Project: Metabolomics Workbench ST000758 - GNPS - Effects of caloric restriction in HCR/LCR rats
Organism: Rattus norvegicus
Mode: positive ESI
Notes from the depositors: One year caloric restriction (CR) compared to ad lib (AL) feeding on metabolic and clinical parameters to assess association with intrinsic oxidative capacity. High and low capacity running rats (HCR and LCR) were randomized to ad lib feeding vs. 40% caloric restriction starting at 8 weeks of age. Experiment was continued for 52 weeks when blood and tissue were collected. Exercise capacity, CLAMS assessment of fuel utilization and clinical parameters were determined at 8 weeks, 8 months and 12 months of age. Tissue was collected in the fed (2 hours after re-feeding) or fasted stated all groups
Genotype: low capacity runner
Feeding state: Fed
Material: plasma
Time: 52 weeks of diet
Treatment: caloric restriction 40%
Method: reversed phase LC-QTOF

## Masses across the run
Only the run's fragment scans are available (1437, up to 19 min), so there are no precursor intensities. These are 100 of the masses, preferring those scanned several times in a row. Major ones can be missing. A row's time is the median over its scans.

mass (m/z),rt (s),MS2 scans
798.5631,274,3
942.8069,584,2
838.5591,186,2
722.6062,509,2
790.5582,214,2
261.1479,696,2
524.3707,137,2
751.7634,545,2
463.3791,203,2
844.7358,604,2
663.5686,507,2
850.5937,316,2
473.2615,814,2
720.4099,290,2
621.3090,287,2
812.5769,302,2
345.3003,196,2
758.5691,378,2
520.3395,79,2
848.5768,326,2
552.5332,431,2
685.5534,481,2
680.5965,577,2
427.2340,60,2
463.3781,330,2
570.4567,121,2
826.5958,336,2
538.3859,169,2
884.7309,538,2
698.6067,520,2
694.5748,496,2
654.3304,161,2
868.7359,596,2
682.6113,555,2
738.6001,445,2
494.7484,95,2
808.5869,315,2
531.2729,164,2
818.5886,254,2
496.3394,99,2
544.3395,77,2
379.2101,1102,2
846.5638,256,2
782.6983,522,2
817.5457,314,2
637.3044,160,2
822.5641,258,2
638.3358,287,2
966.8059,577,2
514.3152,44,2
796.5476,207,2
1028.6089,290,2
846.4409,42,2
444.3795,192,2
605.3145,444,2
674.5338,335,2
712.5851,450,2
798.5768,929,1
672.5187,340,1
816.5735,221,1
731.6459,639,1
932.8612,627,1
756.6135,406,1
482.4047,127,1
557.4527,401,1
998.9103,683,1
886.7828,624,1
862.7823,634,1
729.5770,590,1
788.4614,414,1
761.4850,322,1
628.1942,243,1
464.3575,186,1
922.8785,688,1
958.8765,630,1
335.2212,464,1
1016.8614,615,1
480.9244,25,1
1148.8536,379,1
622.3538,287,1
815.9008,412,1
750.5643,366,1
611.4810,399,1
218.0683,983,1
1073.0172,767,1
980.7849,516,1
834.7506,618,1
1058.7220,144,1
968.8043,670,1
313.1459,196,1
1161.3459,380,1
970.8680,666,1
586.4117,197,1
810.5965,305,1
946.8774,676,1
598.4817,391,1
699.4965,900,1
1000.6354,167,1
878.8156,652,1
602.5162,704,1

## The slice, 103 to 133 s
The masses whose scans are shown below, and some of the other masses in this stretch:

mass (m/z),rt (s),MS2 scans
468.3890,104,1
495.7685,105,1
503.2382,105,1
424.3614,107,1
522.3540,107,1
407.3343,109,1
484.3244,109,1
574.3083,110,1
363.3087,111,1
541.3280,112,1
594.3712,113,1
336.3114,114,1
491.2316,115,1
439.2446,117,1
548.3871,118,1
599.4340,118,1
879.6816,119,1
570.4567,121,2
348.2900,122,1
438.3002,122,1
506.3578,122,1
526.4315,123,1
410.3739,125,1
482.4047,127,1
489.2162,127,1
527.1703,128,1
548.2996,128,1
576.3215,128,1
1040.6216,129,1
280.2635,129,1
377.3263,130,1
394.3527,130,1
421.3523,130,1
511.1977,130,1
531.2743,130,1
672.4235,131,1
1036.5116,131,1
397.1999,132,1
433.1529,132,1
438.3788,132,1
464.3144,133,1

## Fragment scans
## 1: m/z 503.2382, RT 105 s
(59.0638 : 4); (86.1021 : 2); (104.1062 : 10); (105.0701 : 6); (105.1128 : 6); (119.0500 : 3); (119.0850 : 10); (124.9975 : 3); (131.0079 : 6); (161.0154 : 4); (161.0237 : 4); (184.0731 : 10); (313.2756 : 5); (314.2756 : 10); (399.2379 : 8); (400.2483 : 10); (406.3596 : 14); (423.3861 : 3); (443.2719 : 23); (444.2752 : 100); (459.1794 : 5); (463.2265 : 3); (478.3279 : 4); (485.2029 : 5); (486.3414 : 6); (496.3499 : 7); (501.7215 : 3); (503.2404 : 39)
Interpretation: Fragments with one fitting formula: 119.0850 C9H11+, 105.1128 C3H13N4+, 105.0701 C8H9+, 104.1062 C5H14NO+.

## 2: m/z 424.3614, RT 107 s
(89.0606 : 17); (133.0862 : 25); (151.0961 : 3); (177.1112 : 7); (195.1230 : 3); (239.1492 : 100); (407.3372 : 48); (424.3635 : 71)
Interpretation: Mass differences fit NH3 to 407.3372. [M+NH4]+ of C22H46O6; probably Laureth-5, CCCCCCCCCCCCOCCOCCOCCOCCOCCO or a near isomer. Likely class: Organooxygen compounds.

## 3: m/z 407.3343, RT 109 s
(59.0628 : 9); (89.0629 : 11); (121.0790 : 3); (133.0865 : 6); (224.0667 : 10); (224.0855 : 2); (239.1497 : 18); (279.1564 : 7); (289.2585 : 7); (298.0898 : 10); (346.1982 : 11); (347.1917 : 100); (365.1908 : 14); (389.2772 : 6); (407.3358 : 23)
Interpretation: Elutes with scan 2, and together they fit one molecule, C22H46O6, as [M+NH4]+ there and [M+H]+ here. That would make the ion C22H47O6+.

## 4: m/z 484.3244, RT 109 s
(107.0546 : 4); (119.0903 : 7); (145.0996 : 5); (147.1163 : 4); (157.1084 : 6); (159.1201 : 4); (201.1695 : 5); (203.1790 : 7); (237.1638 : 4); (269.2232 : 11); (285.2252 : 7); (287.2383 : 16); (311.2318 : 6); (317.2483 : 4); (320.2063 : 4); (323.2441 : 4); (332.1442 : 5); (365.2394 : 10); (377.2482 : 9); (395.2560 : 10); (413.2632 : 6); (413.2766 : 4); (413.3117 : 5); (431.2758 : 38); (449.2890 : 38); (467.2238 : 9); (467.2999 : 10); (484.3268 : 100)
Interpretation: Mass differences fit NH3 to 467.2999, H2O + NH3 to 449.2890. Ion formula probably C26H46NO7+.

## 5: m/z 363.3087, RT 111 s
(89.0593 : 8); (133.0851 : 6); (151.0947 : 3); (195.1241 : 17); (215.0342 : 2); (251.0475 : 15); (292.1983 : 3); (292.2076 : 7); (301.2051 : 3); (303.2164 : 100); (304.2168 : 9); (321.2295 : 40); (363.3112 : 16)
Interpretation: Ion formula probably C20H43O5+. This scan alone may not settle the call. Some main peaks are unassigned, so the spectrum may be mixed.

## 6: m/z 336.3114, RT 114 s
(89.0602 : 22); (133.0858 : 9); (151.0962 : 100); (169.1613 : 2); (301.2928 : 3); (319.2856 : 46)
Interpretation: Mass differences fit NH3 to 319.2856. [M+NH4]+ of C18H38O4; probably Triethylene Glycol Monododecyl Ether, CCCCCCCCCCCCOCCOCCOCCO or a near isomer. Likely class: Organooxygen compounds.

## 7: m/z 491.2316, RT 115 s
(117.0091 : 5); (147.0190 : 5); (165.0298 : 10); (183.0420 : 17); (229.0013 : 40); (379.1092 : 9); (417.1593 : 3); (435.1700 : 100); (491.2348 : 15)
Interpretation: Mass differences fit C4H8 to 435.1700. Ion formula probably C23H41O7P2+. Likely class: Benzene and substituted derivatives.

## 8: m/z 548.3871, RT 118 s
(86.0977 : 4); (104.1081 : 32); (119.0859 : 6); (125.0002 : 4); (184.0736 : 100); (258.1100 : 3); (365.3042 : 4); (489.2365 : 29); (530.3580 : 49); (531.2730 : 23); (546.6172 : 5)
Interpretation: Fragments with one fitting formula: 119.0859 C9H11+, 104.1081 C5H14NO+. Commonly read as 104.1081 (choline), though other structures fit.

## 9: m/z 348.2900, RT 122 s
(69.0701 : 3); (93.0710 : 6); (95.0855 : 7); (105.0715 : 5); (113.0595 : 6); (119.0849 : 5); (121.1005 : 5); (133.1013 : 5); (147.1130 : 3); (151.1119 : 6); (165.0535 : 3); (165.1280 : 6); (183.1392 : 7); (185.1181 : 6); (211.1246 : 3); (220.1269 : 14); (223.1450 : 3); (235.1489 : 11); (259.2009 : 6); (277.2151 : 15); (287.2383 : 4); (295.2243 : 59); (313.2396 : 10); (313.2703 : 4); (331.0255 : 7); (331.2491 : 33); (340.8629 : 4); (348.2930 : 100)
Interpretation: Fragments with one fitting formula: 165.1280 C11H17O+, 133.1013 C10H13+, 95.0855 C7H11+, 93.0710 C7H9+, 69.0701 C5H9+.

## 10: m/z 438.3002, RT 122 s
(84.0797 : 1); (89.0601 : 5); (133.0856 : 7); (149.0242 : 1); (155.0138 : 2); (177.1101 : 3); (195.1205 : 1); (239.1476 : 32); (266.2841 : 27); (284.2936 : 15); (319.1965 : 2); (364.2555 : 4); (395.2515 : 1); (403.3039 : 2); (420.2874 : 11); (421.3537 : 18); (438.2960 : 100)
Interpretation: Ion formula probably C21H45NO6P+.

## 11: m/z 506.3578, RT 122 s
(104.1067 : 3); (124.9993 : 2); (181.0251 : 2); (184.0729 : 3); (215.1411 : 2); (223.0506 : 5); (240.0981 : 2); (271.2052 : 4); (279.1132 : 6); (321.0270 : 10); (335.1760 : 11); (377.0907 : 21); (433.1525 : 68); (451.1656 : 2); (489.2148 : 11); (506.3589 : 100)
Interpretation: Ion formula probably C26H53NO6P+. Some main peaks are unassigned, so the spectrum may be mixed.

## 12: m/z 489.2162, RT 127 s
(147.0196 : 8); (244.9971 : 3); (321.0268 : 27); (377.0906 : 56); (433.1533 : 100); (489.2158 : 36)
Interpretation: Mass differences fit C4H8 to 433.1533. Ion formula probably C23H39O7P2+. This ion alone may not settle the call.

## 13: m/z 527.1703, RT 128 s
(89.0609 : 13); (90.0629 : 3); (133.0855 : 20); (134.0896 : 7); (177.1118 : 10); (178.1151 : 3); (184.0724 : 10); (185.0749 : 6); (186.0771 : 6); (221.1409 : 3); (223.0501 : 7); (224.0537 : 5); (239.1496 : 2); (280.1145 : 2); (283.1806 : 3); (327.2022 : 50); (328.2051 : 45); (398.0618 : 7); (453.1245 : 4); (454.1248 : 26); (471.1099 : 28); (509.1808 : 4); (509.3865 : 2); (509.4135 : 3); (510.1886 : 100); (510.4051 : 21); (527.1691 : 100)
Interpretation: Mass differences fit C4H8 to 471.1099. Ion formula probably C23H38KO7P2+. This ion alone may not settle the call.

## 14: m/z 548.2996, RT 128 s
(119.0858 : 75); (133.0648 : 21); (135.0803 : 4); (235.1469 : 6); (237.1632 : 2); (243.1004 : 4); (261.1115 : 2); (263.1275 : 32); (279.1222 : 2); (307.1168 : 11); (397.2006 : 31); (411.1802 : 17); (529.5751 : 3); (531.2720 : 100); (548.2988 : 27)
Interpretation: Mass differences fit NH3 to 531.2720. Ion C33H42NO6+, likely [M+NH4]+ of C33H38O6; structure open.

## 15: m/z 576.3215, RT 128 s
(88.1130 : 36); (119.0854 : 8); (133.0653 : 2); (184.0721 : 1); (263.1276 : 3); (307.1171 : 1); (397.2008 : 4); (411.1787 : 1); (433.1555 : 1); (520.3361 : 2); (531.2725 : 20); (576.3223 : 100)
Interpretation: Fragments with one fitting formula: 119.0854 C9H11+, 88.1130 C5H14N+. Ranked ion formulas (unconfirmed): C26H52NNaO9P+ 0.18.

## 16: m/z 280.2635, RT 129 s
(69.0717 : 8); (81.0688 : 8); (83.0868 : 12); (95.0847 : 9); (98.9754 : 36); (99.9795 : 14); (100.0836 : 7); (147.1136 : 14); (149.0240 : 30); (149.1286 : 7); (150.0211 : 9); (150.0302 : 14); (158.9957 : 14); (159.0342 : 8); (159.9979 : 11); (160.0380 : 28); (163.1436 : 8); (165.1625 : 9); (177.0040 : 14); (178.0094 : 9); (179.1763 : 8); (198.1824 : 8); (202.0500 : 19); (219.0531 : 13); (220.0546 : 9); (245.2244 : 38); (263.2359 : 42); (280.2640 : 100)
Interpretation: Ion formula probably C18H34NO+.

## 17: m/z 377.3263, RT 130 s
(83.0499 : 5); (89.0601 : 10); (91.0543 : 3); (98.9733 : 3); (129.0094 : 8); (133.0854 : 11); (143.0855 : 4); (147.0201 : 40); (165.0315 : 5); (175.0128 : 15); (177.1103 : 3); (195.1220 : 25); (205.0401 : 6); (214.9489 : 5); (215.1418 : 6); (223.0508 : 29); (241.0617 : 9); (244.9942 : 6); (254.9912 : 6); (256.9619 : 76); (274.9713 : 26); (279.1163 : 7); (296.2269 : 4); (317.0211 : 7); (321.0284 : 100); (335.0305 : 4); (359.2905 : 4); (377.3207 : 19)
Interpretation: Ion formula probably C21H45O5+.

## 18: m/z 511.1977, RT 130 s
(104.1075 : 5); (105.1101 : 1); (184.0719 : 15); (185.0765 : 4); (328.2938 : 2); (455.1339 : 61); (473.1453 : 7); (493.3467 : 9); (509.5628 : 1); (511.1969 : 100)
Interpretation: Mass differences fit C4H8 to 455.1339. Ion C23H38NaO7P2+, likely [M+Na]+ of C23H38O7P2; structure open. This ion alone may not settle the call.

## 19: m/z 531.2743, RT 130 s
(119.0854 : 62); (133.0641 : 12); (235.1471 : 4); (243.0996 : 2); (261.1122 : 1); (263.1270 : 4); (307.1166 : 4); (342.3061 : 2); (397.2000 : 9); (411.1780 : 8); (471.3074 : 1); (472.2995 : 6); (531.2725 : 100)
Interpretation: Elutes with scan 14, and together they fit one molecule, C33H38O6, as [M+NH4]+ there and [M+H]+ here. The ion is then C33H39O6+.

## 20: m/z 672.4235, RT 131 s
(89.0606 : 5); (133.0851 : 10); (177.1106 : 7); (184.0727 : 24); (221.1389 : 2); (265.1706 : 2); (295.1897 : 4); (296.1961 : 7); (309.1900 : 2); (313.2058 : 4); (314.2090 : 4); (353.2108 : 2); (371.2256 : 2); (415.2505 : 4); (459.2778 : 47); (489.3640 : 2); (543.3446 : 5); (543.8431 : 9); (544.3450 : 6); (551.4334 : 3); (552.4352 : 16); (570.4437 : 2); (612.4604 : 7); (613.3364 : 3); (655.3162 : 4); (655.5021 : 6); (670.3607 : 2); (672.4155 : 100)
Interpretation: Ion C35H63NO9P+, likely [M+H]+ of C35H62NO9P; structure open. Likely class: Glycerophospholipids. This scan alone may not settle the call.

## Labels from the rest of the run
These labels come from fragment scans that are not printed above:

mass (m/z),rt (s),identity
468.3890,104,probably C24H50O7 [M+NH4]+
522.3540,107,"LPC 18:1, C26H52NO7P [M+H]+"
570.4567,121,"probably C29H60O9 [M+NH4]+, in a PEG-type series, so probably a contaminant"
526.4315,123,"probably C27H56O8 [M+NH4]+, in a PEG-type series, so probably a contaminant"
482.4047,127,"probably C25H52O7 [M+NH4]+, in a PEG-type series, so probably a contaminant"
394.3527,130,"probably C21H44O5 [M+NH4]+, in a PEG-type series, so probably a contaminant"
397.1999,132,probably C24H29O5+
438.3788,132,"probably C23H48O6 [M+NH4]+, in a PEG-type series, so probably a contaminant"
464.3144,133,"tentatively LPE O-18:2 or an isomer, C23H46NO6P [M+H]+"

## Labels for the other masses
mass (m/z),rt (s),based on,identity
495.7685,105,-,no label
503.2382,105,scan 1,no label
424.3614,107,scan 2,"likely Laureth-5 or an isomer, C22H46O6 [M+NH4]+, usually a lab contaminant"
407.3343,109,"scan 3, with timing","probably [M+H]+ of the molecule that gives 424.3614 (likely Laureth-5 or an isomer), usually a lab contaminant"
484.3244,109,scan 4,tentatively C26H46NO7+
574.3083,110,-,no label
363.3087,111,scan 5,tentatively C20H43O5+ (the spectrum may be mixed)
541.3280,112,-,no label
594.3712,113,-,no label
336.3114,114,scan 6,"likely Triethylene Glycol Monododecyl Ether or an isomer, C18H38O4 [M+NH4]+, usually a lab contaminant"
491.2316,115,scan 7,tentatively C23H41O7P2+
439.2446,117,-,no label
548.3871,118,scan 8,no label
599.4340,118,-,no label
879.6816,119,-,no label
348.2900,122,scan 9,no label
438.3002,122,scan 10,tentatively C21H45NO6P+
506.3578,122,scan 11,tentatively C26H53NO6P+ (the spectrum may be mixed)
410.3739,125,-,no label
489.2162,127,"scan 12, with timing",probably [M+H]+ of the molecule that gives 511.1977 (C23H38O7P2)
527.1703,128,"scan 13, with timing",probably [M+K]+ of the molecule that gives 511.1977 (C23H38O7P2)
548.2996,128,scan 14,probably C33H38O6 [M+NH4]+
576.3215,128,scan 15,no label
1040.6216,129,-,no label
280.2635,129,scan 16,tentatively C18H34NO+
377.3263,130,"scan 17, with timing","probably [M+H]+ of the molecule that gives 394.3527 (C21H44O5), in a PEG-type series, so probably a contaminant"
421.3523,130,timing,"probably [M+H]+ of the molecule that gives 438.3788 (C23H48O6), in a PEG-type series, so probably a contaminant"
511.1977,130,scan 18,probably C23H38O7P2 [M+Na]+
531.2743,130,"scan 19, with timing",probably [M+H]+ of the molecule that gives 548.2996 (C33H38O6)
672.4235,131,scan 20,probably C35H62NO9P [M+H]+
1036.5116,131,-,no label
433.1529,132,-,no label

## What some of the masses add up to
- At 107 s, 2 masses probably come from one molecule, likely Laureth-5 or an isomer (C22H46O6), usually a lab contaminant: 424.3614 [M+NH4]+ and 407.3343 [M+H]+.
- At 128 s, 2 masses probably come from one molecule, C33H38O6: 548.2996 [M+NH4]+ and 531.2743 [M+H]+.
- At 130 s, 2 masses probably come from one molecule, C21H44O5, in a PEG-type series, so probably a contaminant: 394.3527 [M+NH4]+ and 377.3263 [M+H]+.
- At 130 s, 3 masses probably come from one molecule, C23H38O7P2: 511.1977 [M+Na]+, 489.2162 [M+H]+ and 527.1703 [M+K]+.
- At 132 s, 2 masses probably come from one molecule, C23H48O6, in a PEG-type series, so probably a contaminant: 438.3788 [M+NH4]+ and 421.3523 [M+H]+.